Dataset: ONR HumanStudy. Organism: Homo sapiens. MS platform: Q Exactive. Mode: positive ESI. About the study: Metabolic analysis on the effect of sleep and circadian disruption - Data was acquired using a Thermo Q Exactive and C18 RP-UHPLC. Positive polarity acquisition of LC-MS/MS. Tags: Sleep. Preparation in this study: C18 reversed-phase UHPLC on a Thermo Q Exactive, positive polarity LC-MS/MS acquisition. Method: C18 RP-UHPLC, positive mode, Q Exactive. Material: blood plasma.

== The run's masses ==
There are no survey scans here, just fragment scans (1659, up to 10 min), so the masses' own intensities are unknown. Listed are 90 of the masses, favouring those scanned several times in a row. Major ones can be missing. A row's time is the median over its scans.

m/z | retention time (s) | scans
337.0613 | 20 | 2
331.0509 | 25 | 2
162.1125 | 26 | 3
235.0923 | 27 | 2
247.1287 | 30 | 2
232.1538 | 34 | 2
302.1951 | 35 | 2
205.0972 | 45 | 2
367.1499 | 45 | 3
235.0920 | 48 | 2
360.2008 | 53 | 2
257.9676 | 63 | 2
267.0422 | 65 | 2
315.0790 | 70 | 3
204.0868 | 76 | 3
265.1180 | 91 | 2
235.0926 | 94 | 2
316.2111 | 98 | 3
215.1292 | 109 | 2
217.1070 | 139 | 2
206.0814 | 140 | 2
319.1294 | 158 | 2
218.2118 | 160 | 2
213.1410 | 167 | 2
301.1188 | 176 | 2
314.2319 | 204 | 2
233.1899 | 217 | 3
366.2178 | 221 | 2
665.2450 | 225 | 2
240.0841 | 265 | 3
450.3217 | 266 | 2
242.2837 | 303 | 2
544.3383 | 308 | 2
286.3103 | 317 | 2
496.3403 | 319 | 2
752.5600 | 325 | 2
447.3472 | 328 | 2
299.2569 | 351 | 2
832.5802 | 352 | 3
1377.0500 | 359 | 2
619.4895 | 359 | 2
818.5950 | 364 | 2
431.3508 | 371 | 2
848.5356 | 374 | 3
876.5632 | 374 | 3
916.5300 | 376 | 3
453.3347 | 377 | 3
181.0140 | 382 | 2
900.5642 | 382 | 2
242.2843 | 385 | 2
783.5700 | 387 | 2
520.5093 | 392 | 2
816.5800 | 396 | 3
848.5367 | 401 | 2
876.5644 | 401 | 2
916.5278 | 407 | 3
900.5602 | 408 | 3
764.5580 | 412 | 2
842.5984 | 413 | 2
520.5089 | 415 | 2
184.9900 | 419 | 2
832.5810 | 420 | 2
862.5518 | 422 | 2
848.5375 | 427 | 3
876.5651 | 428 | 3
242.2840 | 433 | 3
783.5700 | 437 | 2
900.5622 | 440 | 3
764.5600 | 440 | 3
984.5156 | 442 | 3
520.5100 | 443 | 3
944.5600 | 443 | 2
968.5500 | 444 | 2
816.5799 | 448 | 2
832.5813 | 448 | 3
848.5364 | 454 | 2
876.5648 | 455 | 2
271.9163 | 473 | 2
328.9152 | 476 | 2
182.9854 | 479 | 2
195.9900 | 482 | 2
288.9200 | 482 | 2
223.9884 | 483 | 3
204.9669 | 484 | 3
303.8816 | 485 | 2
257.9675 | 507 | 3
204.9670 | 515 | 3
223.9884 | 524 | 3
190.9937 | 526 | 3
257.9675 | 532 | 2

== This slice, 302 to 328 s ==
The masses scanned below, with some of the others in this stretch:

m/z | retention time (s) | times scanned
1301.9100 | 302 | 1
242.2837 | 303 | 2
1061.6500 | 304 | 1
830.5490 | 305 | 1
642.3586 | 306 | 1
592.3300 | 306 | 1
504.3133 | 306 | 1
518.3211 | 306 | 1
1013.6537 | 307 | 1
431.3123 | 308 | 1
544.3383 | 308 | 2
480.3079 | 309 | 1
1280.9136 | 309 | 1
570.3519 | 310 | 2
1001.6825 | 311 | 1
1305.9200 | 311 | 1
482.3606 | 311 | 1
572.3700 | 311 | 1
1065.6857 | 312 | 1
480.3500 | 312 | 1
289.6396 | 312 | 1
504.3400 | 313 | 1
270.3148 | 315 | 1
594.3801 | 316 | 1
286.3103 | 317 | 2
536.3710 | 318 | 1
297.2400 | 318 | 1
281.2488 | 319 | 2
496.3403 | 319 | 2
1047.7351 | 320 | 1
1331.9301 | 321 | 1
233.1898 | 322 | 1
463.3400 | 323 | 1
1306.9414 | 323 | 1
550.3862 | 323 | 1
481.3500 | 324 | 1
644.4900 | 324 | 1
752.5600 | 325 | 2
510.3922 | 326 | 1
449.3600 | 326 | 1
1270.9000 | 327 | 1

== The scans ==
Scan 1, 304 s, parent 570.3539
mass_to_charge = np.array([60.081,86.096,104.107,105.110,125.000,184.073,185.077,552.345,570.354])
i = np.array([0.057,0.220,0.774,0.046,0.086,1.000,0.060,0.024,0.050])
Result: LPC 22:5, C30H52NO7P, [M+H]+; lysophosphatidylcholine by its class-specific fragments.
Annotated peaks:
- 570.354: precursor
- 184.073: C5H15NO4P+
- 125.000: C2H6O4P+
- 104.107: C5H14NO+
- 86.096: C5H12N+
- 60.081: C3H10N+

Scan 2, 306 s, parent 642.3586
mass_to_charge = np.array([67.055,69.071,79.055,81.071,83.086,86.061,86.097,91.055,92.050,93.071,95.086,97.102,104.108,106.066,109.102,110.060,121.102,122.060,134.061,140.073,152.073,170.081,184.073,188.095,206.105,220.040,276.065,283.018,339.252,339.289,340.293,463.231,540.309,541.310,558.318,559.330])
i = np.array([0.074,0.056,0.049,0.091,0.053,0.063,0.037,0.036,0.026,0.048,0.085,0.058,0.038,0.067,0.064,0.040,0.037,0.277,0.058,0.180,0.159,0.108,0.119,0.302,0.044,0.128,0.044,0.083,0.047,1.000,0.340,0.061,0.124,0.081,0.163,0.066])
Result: By mass alone: 97.102 C7H13+, 95.086 C7H11+, 86.061 C4H8NO+, 83.086 C6H11+, 81.071 C6H9+, 69.071 C5H9+, 67.055 C5H7+.

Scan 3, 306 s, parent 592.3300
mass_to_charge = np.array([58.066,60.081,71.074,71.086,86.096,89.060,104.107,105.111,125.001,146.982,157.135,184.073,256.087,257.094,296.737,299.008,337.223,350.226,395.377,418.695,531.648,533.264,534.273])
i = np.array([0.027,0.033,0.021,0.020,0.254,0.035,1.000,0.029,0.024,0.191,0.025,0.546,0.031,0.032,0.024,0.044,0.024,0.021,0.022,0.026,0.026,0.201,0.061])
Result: Appears at about the same time as scan 1, and the two masses fit one molecule, C30H52NO7P, as [M+H]+ there and [M+Na]+ here. From this scan alone: By mass alone: 104.107 C5H14NO+, 86.096 C5H12N+. Often a marker: 104.107 (choline); isomers are possible.

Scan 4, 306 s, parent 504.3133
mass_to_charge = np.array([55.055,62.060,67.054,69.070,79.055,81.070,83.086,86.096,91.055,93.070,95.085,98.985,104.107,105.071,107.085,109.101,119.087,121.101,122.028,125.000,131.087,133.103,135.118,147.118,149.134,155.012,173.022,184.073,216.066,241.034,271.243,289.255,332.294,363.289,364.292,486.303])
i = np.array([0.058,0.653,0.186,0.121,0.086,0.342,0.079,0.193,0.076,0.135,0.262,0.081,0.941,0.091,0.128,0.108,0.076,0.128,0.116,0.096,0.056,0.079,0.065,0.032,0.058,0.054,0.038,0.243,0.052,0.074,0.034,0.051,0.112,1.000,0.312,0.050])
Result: By mass alone: 121.101 C9H13+, 109.101 C8H13+, 107.085 C8H11+, 104.107 C5H14NO+, 95.085 C7H11+, 93.070 C7H9+, 91.055 C7H7+, 86.096 C5H12N+, 83.086 C6H11+, 81.070 C6H9+, 79.055 C6H7+, 69.070 C5H9+, 67.054 C5H7+, 62.060 C2H8NO+, 55.055 C4H7+. Often a marker: 104.107 (choline); isomers are possible.

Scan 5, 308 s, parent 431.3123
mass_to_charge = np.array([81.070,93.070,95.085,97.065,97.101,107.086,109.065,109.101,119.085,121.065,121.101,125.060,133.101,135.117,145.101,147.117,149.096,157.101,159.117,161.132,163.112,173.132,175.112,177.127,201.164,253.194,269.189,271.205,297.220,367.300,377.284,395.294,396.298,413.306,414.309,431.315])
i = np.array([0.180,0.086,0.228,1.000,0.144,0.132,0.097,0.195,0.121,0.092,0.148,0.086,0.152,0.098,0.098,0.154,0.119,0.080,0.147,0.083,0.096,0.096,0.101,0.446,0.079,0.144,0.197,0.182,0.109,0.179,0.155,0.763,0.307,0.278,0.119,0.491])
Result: C22H43N2O6+; most likely C22H42N2O6 as [M+H]+. No structure assigned. Likely class: Carboxylic acids and derivatives. A better scan would help confirm this.
Annotated peaks:
- 431.315: precursor
- 297.220: C21H29O+
- 271.205: C19H27O+
- 269.189: C19H25O+
- 253.194: C19H25+
- 201.164: C15H21+
- 177.127: C12H17O+
- 175.112: C12H15O+
- 173.132: C13H17+
- 163.112: C11H15O+
- 161.132: C12H17+
- 159.117: C12H15+
- 157.101: C12H13+
- 149.096: C10H13O+
- 147.117: C11H15+
- 145.101: C11H13+
- 135.117: C10H15+
- 133.101: C10H13+
- 125.060: C7H9O2+
- 121.101: C9H13+
- 121.065: C8H9O+
- 119.085: C9H11+
- 109.101: C8H13+
- 109.065: C7H9O+
- 107.086: C8H11+
- 97.101: C7H13+
- 97.065: C6H9O+
- 95.085: C7H11+
- 93.070: C7H9+
- 81.070: C6H9+

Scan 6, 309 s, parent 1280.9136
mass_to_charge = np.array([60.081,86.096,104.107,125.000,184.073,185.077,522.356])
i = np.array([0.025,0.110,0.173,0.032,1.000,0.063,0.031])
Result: By mass alone: 104.107 C5H14NO+, 86.096 C5H12N+. Often a marker: 104.107 (choline); isomers are possible.

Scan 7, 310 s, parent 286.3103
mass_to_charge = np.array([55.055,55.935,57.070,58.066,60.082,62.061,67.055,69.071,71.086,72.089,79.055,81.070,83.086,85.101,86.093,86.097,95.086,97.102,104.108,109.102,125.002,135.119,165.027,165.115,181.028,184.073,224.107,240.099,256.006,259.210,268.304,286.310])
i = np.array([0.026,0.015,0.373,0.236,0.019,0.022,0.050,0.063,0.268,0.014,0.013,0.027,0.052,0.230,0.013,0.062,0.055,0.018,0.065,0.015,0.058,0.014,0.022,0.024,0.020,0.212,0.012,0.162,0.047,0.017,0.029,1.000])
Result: Formula candidates: C18H40NO+ 0.62. Top candidate: [M+H]+ of C18H39NO. If C18H40NO+: fragments: 109.102 C8H13+, 97.102 C7H13+, 95.086 C7H11+, 86.097 C5H12N+, 85.101 C6H13+, 83.086 C6H11+, 81.070 C6H9+, 71.086 C5H11+, 69.071 C5H9+, 67.055 C5H7+, 62.061 C2H8NO+, 60.082 C3H10N+, 58.066 C3H8N+, 57.070 C4H9+, 55.055 C4H7+.

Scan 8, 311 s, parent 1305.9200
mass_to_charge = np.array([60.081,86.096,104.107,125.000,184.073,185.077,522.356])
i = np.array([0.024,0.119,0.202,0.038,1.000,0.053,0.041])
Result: By mass alone: 104.107 C5H14NO+, 86.096 C5H12N+. Often a marker: 104.107 (choline); isomers are possible.

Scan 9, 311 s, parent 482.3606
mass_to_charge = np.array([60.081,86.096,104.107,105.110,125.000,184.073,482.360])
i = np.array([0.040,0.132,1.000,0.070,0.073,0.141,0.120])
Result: LPC O-16:0, C24H52NO6P, [M+H]+ (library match). (ether lysophosphatidylcholine).
Annotated peaks:
- 482.360: precursor
- 184.073: C5H15NO4P+
- 125.000: C2H6O4P+
- 104.107: C5H14NO+
- 86.096: C5H12N+
- 60.081: C3H10N+

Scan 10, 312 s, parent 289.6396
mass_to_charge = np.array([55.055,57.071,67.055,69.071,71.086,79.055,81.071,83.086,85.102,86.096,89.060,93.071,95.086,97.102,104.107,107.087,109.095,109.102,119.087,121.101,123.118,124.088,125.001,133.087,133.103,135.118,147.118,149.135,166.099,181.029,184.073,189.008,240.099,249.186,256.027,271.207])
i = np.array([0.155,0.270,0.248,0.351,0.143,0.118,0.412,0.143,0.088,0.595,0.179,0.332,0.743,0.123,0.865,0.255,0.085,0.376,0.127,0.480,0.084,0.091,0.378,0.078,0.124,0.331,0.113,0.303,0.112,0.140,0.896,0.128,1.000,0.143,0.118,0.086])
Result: By mass alone: 89.060 C4H9O2+, 86.096 C5H12N+, 85.102 C6H13+, 83.086 C6H11+, 81.071 C6H9+, 79.055 C6H7+, 71.086 C5H11+, 69.071 C5H9+, 67.055 C5H7+, 57.071 C4H9+, 55.055 C4H7+. Often a marker: 89.060 (polyethylene glycol unit); isomers are possible.

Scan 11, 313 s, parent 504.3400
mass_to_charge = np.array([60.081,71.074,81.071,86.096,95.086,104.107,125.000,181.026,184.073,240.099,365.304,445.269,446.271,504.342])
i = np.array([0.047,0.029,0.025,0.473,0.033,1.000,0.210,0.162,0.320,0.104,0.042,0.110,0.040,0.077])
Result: Appears at about the same time as scan 9, and together they fit one molecule, C24H52NO6P, as [M+H]+ there and [M+Na]+ here. Tentatively the lipid LPC O-16:0 (C24H52NO6P, [M+Na]+).
Annotated peaks:
- 504.342: precursor
- 445.269: C21H43NaO6P+ (C3H9N lost)
- 104.107: C5H14NO+
- 86.096: C5H12N+
- 60.081: C3H10N+

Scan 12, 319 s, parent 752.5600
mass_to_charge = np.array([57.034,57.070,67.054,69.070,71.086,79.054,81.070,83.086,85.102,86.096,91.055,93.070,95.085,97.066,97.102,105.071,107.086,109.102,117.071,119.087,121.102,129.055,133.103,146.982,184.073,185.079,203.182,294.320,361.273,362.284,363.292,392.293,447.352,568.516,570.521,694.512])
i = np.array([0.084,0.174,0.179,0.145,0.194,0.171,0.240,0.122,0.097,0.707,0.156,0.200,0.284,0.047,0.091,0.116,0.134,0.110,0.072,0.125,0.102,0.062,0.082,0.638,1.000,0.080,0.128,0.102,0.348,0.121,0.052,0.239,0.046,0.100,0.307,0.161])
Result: Composition C43H79NO7P+; not identified further. Likely class: Glycerophospholipids. A better scan would help confirm this.
Annotated peaks:
- 361.273: C23H37O3+
- 184.073: C5H15NO4P+
- 129.055: C6H9O3+
- 107.086: C8H11+
- 97.102: C7H13+
- 97.066: C6H9O+
- 95.085: C7H11+
- 93.070: C7H9+
- 91.055: C7H7+
- 86.096: C5H12N+
- 85.102: C6H13+
- 83.086: C6H11+
- 81.070: C6H9+
- 79.054: C6H7+
- 71.086: C5H11+
- 69.070: C5H9+
- 67.054: C5H7+
- 57.070: C4H9+
- 57.034: C3H5O+

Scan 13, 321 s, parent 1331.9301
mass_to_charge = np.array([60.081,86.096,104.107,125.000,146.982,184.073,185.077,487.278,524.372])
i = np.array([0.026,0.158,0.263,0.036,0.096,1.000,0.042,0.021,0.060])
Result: By mass alone: 104.107 C5H14NO+, 86.096 C5H12N+. Often a marker: 104.107 (choline); isomers are possible.

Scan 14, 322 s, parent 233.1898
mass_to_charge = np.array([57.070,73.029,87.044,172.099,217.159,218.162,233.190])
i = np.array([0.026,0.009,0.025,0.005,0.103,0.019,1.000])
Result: Ion formula probably C16H25O+. A better scan would help confirm this.
Annotated peaks:
- 233.190: precursor
- 217.159: C15H21O+ (CH4 lost)
- 57.070: C4H9+

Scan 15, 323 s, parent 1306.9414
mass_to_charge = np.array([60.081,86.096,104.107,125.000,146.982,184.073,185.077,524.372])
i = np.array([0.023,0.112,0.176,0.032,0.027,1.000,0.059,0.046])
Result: By mass alone: 104.107 C5H14NO+, 86.096 C5H12N+. Often a marker: 104.107 (choline); isomers are possible.

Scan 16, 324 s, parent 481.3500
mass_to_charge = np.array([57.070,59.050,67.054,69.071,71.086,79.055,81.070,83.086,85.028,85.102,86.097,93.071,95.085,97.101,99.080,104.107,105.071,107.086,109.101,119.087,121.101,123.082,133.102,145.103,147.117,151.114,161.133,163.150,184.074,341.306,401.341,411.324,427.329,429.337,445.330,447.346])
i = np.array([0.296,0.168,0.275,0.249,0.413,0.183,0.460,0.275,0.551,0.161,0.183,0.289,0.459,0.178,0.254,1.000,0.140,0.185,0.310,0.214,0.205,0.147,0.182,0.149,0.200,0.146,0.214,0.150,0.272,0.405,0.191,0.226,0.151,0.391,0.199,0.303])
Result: Losses from the precursor: 2 H2O to 445.330. By mass alone: 161.133 C12H17+, 147.117 C11H15+, 133.102 C10H13+, 121.101 C9H13+, 109.101 C8H13+, 107.086 C8H11+, 104.107 C5H14NO+, 97.101 C7H13+, 95.085 C7H11+, 93.071 C7H9+, 86.097 C5H12N+, 85.102 C6H13+, 85.028 C4H5O2+, 83.086 C6H11+, 81.070 C6H9+, 79.055 C6H7+, 71.086 C5H11+, 69.071 C5H9+, 67.054 C5H7+, 59.050 C3H7O+, 57.070 C4H9+. Often a marker: 104.107 (choline); isomers are possible.

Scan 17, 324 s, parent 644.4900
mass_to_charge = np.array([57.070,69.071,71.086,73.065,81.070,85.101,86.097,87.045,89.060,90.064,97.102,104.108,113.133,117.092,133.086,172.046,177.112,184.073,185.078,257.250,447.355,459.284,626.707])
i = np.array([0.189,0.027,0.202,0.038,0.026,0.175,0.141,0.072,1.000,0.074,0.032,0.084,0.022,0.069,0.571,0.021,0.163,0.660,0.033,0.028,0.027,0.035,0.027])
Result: By mass alone: 117.092 C6H13O2+, 104.108 C5H14NO+, 89.060 C4H9O2+, 87.045 C4H7O2+, 86.097 C5H12N+, 85.101 C6H13+, 71.086 C5H11+, 57.070 C4H9+. Often a marker: 89.060 (polyethylene glycol unit); isomers are possible.

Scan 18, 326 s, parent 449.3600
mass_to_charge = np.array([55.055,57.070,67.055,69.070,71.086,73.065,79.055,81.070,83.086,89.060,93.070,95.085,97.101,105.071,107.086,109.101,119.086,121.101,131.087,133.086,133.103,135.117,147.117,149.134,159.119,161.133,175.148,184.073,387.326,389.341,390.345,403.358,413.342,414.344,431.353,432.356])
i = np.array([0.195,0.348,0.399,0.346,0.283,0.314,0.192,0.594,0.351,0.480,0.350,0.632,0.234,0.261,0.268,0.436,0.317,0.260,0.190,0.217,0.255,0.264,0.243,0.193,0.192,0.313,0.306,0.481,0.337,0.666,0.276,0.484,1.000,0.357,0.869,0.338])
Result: Losses from the precursor: C2H4O2 to 389.341. By mass alone: 161.133 C12H17+, 147.117 C11H15+, 135.117 C10H15+, 133.086 C6H13O3+, 121.101 C9H13+, 119.086 C9H11+, 109.101 C8H13+, 107.086 C8H11+, 97.101 C7H13+, 95.085 C7H11+, 93.070 C7H9+, 89.060 C4H9O2+, 83.086 C6H11+, 81.070 C6H9+, 79.055 C6H7+, 73.065 C4H9O+, 71.086 C5H11+, 69.070 C5H9+, 67.055 C5H7+, 57.070 C4H9+, 55.055 C4H7+. Often a marker: 133.086 (polyethylene glycol unit), 89.060 (polyethylene glycol unit); isomers are possible. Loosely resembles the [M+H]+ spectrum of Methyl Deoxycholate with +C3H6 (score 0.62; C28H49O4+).

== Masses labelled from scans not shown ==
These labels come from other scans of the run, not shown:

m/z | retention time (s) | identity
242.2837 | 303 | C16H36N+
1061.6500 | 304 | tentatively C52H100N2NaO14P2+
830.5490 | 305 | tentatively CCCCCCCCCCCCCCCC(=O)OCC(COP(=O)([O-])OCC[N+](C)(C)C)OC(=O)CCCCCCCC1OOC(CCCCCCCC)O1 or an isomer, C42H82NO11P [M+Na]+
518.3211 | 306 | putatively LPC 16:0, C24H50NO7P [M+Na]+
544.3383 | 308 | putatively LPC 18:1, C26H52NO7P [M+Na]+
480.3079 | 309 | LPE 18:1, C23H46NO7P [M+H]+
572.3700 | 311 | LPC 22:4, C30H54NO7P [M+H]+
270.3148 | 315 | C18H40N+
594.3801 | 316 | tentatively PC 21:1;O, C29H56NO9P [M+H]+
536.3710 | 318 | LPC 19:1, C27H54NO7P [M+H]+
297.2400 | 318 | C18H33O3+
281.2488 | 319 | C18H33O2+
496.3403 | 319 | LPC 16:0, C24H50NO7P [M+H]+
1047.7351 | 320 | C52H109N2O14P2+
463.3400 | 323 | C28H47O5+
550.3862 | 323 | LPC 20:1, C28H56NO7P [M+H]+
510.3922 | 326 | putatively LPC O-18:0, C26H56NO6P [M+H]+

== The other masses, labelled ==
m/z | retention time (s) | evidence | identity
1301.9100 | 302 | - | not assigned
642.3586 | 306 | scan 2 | not assigned
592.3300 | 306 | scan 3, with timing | probably [M+Na]+ of the molecule that gives 570.3519 (LPC 22:5)
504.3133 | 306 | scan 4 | not assigned
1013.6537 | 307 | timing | probably [2M+Na]+ of the molecule that gives 518.3211 (putatively LPC 16:0)
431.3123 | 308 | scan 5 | probably C22H42N2O6 [M+H]+
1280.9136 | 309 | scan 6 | not assigned
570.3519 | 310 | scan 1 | LPC 22:5, C30H52NO7P [M+H]+
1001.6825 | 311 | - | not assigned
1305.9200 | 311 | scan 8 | not assigned
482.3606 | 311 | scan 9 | putatively LPC O-16:0, C24H52NO6P [M+H]+
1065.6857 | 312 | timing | probably [2M+Na]+ of the molecule that gives 544.3383 (putatively LPC 18:1)
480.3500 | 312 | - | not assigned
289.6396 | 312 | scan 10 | not assigned
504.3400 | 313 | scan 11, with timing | probably [M+Na]+ of the molecule that gives 482.3606 (putatively LPC O-16:0)
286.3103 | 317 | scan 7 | not assigned
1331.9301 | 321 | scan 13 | not assigned
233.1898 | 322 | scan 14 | tentatively C16H25O+
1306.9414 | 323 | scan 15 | not assigned
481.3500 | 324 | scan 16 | not assigned
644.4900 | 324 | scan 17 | not assigned
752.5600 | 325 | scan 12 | probably C43H79NO7P+
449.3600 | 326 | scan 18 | not assigned
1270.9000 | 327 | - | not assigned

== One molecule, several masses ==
- At 306 s, 2 masses probably come from one molecule, putatively LPC 16:0 (C24H50NO7P): 518.3211 [M+Na]+ and 1013.6537 [2M+Na]+.
- At 308 s, 2 masses probably come from one molecule, putatively LPC 18:1 (C26H52NO7P): 544.3383 [M+Na]+ and 1065.6857 [2M+Na]+.
- At 310 s, 2 masses probably come from one molecule, LPC 22:5 (C30H52NO7P): 570.3519 [M+H]+ and 592.3300 [M+Na]+.
- At 311 s, 2 masses probably come from one molecule, putatively LPC O-16:0 (C24H52NO6P): 482.3606 [M+H]+ and 504.3400 [M+Na]+.